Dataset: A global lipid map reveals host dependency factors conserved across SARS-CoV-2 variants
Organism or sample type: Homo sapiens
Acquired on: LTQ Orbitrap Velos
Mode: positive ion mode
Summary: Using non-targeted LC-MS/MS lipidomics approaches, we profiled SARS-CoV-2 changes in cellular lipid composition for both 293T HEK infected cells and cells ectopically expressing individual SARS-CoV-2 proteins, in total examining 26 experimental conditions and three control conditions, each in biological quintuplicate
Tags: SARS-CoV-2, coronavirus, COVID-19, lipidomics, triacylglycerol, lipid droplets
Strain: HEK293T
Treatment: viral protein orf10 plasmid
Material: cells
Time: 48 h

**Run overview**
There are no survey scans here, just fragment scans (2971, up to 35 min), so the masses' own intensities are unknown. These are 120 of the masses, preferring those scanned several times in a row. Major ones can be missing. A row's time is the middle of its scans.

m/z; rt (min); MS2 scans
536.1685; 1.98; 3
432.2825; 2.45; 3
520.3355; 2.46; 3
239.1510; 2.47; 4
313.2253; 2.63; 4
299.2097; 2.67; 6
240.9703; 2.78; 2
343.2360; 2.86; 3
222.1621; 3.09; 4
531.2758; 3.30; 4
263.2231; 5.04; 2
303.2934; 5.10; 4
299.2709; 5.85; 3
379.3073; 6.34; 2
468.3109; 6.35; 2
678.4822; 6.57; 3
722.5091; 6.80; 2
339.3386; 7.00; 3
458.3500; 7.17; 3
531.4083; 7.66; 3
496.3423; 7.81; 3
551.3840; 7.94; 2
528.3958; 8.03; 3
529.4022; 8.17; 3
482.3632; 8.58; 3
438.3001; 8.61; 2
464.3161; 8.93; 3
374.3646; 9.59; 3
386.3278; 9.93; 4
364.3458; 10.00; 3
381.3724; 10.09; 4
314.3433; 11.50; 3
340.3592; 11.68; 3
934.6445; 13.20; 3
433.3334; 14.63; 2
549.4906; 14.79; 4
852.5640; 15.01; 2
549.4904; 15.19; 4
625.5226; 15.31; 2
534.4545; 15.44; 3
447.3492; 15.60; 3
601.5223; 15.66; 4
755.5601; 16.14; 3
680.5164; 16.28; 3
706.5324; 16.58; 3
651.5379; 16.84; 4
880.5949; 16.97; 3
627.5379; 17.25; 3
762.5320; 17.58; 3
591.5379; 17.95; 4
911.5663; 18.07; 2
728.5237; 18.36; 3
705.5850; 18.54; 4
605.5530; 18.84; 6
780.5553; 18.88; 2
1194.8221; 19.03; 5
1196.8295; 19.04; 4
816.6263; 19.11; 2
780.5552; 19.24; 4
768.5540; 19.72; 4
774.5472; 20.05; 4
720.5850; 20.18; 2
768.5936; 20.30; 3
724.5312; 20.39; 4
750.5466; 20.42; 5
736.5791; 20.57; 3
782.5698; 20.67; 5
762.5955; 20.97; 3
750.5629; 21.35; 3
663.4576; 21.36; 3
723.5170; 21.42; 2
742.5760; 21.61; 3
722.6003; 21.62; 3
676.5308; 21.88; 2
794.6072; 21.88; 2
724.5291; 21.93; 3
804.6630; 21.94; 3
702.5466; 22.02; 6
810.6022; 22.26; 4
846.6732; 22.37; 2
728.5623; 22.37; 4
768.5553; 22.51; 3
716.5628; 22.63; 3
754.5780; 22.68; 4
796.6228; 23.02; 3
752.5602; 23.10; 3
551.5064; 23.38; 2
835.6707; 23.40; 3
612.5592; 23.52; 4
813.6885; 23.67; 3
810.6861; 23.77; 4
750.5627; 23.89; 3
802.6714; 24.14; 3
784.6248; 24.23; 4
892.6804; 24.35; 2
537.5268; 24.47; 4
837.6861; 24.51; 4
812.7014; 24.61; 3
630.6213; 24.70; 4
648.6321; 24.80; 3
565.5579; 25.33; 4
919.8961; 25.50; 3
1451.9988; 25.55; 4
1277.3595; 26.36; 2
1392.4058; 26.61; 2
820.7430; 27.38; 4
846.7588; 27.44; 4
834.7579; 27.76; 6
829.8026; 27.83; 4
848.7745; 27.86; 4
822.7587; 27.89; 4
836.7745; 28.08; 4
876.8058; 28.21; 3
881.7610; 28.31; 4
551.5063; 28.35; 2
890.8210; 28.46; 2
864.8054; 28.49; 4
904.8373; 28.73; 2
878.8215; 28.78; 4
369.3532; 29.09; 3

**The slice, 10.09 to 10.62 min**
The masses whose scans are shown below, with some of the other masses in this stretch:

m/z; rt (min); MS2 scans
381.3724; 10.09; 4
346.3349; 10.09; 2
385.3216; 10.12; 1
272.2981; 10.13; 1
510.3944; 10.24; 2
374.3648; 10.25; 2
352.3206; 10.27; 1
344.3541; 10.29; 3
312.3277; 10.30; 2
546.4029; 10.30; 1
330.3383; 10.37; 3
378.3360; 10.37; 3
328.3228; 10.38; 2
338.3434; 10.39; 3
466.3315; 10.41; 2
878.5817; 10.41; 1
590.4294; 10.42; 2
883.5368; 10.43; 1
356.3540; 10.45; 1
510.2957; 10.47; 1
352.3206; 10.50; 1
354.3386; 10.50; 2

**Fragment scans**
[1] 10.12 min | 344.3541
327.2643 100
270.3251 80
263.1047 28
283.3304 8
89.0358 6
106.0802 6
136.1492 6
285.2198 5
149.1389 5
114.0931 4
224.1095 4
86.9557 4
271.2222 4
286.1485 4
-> Ion formula probably C21H46NO2+. A better scan would help confirm this. Some main peaks are unassigned, so the spectrum may be mixed.

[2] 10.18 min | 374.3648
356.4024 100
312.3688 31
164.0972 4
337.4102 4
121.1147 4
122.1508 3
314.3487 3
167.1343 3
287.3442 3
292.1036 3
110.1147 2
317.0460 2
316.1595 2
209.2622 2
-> Ion formula probably C22H48NO3+. This ion alone may not settle the call. Some main peaks are unassigned, so the spectrum may be mixed.

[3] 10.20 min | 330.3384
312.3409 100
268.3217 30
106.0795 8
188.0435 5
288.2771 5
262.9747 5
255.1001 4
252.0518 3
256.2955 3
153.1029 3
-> C20H44NO2+; most likely C20H40O2 as [M+NH4]+. No structure assigned. Some main peaks are unassigned, so the spectrum may be mixed.

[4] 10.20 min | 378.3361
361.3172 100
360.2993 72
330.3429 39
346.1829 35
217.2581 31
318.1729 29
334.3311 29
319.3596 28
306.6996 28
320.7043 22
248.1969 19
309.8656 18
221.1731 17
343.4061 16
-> Composition C22H45NNaO2+; not identified further. This ion alone may not settle the call. Some main peaks are unassigned, so the spectrum may be mixed.

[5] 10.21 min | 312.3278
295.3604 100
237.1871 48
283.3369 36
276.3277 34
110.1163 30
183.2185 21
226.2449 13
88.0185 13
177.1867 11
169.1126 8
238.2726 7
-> Ion formula probably C20H42NO+. A better scan would help confirm this. Some main peaks are unassigned, so the spectrum may be mixed.

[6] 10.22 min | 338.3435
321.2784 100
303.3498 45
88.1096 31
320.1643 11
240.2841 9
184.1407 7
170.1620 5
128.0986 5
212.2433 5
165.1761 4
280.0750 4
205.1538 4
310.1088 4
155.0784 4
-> Ion formula probably C22H44NO+. This ion alone may not settle the call. Some main peaks are unassigned, so the spectrum may be mixed.

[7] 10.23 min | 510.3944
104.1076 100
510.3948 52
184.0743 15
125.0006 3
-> Likely the lipid LPC O-18:0 (C26H56NO6P, [M+H]+).
Annotated peaks:
m/z 104.1076 C5H14NO+
m/z 184.0743 C5H15NO4P+
m/z 510.3948 precursor

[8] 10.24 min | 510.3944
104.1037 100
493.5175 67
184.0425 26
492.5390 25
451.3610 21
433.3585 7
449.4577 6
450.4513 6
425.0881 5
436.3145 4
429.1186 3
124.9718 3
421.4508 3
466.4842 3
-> Ion formula probably C26H57NO6P+. Some main peaks are unassigned, so the spectrum may be mixed.

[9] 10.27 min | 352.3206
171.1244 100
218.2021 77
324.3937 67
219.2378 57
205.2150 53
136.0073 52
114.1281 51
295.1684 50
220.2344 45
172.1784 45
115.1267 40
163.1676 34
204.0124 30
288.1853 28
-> Ion formula probably C20H43NNaO2+. This ion alone may not settle the call. Some main peaks are unassigned, so the spectrum may be mixed.

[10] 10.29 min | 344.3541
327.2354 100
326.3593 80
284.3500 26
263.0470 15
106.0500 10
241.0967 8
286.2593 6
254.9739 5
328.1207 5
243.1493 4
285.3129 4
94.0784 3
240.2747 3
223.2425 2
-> Ion formula probably C21H46NO2+. A better scan would help confirm this. Some main peaks are unassigned, so the spectrum may be mixed.

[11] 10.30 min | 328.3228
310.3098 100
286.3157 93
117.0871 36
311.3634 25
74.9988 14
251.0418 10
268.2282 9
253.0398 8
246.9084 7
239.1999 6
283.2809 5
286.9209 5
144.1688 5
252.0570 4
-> Ion formula probably C20H42NO2+. Some main peaks are unassigned, so the spectrum may be mixed.

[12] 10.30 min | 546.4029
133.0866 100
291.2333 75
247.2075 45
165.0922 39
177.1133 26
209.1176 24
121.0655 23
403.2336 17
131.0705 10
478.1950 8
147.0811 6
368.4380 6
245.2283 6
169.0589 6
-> [M+NH4]+ of C29H52O8; a weak lead is CCCCCCCCCc1ccc(OCCOCCOCCOCCOCCOCCOCCO)cc1 or something close to it.
Structure candidates for C29H52O8 [M+NH4]+, most likely first:
21% CCCCCCCCCc1ccc(OCCOCCOCCOCCOCCOCCOCCO)cc1
17% CCCCCCC(C)(C)c1ccc(OCCOCCOCCOCCOCCOCCOCCO)cc1
62% none of these
Annotated peaks:
m/z 121.0655 C8H9O+
m/z 131.0705 C6H11O3+
m/z 147.0811 C10H11O+
m/z 165.0922 C10H13O2+
m/z 209.1176 C12H17O3+
m/z 245.2283 C18H29+
m/z 247.2075 C17H27O+
m/z 291.2333 C19H31O2+
m/z 403.2336 C20H35O8+ loss of C9H21N

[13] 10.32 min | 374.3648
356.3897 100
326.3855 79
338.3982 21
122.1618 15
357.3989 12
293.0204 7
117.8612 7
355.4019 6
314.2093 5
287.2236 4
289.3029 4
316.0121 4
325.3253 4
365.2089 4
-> Ion formula probably C22H48NO3+. A better scan would help confirm this. Some main peaks are unassigned, so the spectrum may be mixed.

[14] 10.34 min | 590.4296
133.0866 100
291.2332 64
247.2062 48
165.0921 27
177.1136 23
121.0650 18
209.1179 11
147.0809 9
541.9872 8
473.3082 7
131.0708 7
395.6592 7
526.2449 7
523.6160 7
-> [M+NH4]+ of C31H56O9; a weak lead is CCCCCCCCCc1ccc(OCCOCCOCCOCCOCCOCCOCCOCCO)cc1 or something close to it.
Structure candidates for C31H56O9 [M+NH4]+, most likely first:
33% CCCCCCCCCc1ccc(OCCOCCOCCOCCOCCOCCOCCOCCO)cc1
4% CCC(C)CCC(CC)c1ccc(OCCOCCOCCOCCOCCOCCOCCOCCO)cc1
4% CCCCCCC(C)(C)c1ccc(OCCOCCOCCOCCOCCOCCOCCOCCO)cc1
3% CCCCC(CCCC)c1ccc(OCCOCCOCCOCCOCCOCCOCCOCCO)cc1
56% none of these
Annotated peaks:
m/z 121.0650 C8H9O+
m/z 131.0708 C6H11O3+
m/z 147.0809 C10H11O+
m/z 165.0921 C10H13O2+
m/z 209.1179 C12H17O3+
m/z 247.2062 C17H27O+
m/z 291.2332 C19H31O2+

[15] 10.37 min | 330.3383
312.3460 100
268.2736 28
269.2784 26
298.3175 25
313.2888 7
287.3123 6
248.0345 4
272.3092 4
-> Ion formula probably C20H44NO2+. A better scan would help confirm this. Some main peaks are unassigned, so the spectrum may be mixed.

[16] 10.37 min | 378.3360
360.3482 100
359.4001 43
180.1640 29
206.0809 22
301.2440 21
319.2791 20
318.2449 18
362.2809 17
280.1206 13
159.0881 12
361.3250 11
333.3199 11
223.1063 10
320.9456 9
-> Composition C22H45NNaO2+; not identified further. This ion alone may not settle the call. Some main peaks are unassigned, so the spectrum may be mixed.

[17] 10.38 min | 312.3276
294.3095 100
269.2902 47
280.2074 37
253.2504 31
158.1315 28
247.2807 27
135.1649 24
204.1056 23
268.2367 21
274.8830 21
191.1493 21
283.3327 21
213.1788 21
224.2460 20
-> Ion formula probably C20H42NO+. A better scan would help confirm this. Some main peaks are unassigned, so the spectrum may be mixed.

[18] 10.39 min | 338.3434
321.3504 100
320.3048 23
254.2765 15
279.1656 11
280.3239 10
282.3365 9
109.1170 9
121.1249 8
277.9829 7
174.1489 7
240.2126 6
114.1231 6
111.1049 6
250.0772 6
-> Ion formula probably C22H44NO+. A better scan would help confirm this. Some main peaks are unassigned, so the spectrum may be mixed.

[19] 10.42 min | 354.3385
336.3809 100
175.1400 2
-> Ion formula probably C22H44NO2+. Some main peaks are unassigned, so the spectrum may be mixed.

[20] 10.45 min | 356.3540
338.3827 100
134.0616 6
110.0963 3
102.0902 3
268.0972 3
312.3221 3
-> Composition C22H46NO2+; not identified further. Some main peaks are unassigned, so the spectrum may be mixed.

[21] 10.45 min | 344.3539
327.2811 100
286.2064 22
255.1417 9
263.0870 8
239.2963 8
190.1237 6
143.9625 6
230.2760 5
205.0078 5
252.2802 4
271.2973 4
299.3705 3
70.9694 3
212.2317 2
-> Composition C21H46NO2+; not identified further. A better scan would help confirm this. Some main peaks are unassigned, so the spectrum may be mixed.

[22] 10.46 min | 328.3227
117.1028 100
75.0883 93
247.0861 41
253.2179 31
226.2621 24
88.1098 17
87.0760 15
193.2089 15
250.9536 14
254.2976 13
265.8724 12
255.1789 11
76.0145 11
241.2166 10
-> Ion formula probably C20H42NO2+. Some main peaks are unassigned, so the spectrum may be mixed.

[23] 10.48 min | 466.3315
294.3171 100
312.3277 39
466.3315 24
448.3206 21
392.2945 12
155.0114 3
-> C23H49NO6P+; most likely C23H48NO6P as [M+H]+. No structure assigned. Class: Glycerophospholipids.
Annotated peaks:
m/z 294.3171 C20H40N+ loss of C3H9O6P
m/z 312.3277 C20H42NO+ loss of C3H7O5P
m/z 392.2945 C20H43NO4P+ loss of C3H6O2
m/z 448.3206 C23H47NO5P+ loss of H2O
m/z 466.3315 precursor

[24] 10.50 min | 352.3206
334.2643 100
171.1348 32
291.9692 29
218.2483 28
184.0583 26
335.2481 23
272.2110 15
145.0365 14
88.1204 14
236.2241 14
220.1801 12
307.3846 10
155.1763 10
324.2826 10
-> Composition C20H43NNaO2+; not identified further. This ion alone may not settle the call. Some main peaks are unassigned, so the spectrum may be mixed.

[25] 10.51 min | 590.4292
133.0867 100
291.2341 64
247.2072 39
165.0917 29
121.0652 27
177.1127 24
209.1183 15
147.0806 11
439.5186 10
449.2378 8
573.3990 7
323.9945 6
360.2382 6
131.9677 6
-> [M+NH4]+ of C31H56O9; a weak lead is CCCCCCCCCc1ccc(OCCOCCOCCOCCOCCOCCOCCOCCO)cc1 or something close to it.
Structure candidates for C31H56O9 [M+NH4]+, most likely first:
33% CCCCCCCCCc1ccc(OCCOCCOCCOCCOCCOCCOCCOCCO)cc1
4% CCC(C)CCC(CC)c1ccc(OCCOCCOCCOCCOCCOCCOCCOCCO)cc1
4% CCCCCCC(C)(C)c1ccc(OCCOCCOCCOCCOCCOCCOCCOCCO)cc1
3% CCCCC(CCCC)c1ccc(OCCOCCOCCOCCOCCOCCOCCOCCO)cc1
56% none of these
Annotated peaks:
m/z 121.0652 C8H9O+
m/z 147.0806 C10H11O+
m/z 165.0917 C10H13O2+
m/z 209.1183 C12H17O3+
m/z 247.2072 C17H27O+
m/z 291.2341 C19H31O2+

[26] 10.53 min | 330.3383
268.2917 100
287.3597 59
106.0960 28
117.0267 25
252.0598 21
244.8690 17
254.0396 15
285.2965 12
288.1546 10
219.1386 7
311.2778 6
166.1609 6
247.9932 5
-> Ion formula probably C20H44NO2+. Some main peaks are unassigned, so the spectrum may be mixed.

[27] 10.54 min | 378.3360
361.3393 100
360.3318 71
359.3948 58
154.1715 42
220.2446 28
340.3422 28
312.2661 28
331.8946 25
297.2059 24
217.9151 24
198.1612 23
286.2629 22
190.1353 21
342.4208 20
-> Ion formula probably C22H45NNaO2+. This ion alone may not settle the call. Some main peaks are unassigned, so the spectrum may be mixed.

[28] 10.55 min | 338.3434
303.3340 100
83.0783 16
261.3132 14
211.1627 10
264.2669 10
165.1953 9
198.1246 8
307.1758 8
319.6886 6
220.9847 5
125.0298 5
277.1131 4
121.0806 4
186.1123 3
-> Ion formula probably C22H44NO+. A better scan would help confirm this. Some main peaks are unassigned, so the spectrum may be mixed.

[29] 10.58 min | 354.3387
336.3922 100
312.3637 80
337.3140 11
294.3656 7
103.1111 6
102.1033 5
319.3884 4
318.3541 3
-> Ion formula probably C22H44NO2+. A better scan would help confirm this. Some main peaks are unassigned, so the spectrum may be mixed.

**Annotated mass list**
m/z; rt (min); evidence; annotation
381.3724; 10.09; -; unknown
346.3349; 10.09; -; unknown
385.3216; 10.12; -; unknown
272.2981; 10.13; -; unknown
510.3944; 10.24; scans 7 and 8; likely LPC O-18:0, C26H56NO6P [M+H]+
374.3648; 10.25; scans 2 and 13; tentatively C22H48NO3+ (the spectrum may be mixed)
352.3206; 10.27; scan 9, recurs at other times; tentatively C20H43NNaO2+ (the spectrum may be mixed) (perhaps background, or a peak's tail)
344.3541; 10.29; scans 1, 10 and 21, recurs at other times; tentatively C21H46NO2+ (the spectrum may be mixed) (perhaps background, or a peak's tail)
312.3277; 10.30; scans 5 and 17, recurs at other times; tentatively C20H42NO+ (the spectrum may be mixed) (perhaps background, or a peak's tail)
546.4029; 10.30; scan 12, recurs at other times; tentatively CCCCCCCCCc1ccc(OCCOCCOCCOCCOCCOCCOCCO)cc1 or an isomer, C29H52O8 [M+NH4]+, usually a lab contaminant (perhaps background, or a peak's tail)
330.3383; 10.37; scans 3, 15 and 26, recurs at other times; probably C20H40O2 [M+NH4]+ (the spectrum may be mixed) (perhaps background, or a peak's tail)
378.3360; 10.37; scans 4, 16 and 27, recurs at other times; probably C22H45NNaO2+ (the spectrum may be mixed) (perhaps background, or a peak's tail)
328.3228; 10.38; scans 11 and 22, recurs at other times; tentatively C20H42NO2+ (the spectrum may be mixed) (perhaps background, or a peak's tail)
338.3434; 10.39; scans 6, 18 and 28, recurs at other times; tentatively C22H44NO+ (the spectrum may be mixed) (perhaps background, or a peak's tail)
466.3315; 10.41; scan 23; probably C23H48NO6P [M+H]+
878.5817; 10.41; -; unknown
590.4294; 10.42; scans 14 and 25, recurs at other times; tentatively CCCCCCCCCc1ccc(OCCOCCOCCOCCOCCOCCOCCOCCO)cc1 or an isomer, C31H56O9 [M+NH4]+, usually a lab contaminant (perhaps background, or a peak's tail)
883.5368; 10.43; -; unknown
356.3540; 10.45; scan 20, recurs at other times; probably C22H46NO2+ (the spectrum may be mixed) (perhaps background, or a peak's tail)
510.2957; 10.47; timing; probably [M+2Na-H]+ of the molecule that gives 466.3315 (C23H48NO6P)
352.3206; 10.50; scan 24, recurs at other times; probably C20H43NNaO2+ (the spectrum may be mixed) (perhaps background, or a peak's tail)
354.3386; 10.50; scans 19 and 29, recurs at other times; tentatively C22H44NO2+ (the spectrum may be mixed) (perhaps background, or a peak's tail)

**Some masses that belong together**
- At 10.41 min, 2 masses probably come from one molecule, C23H48NO6P: 466.3315 [M+H]+ and 510.2957 [M+2Na-H]+.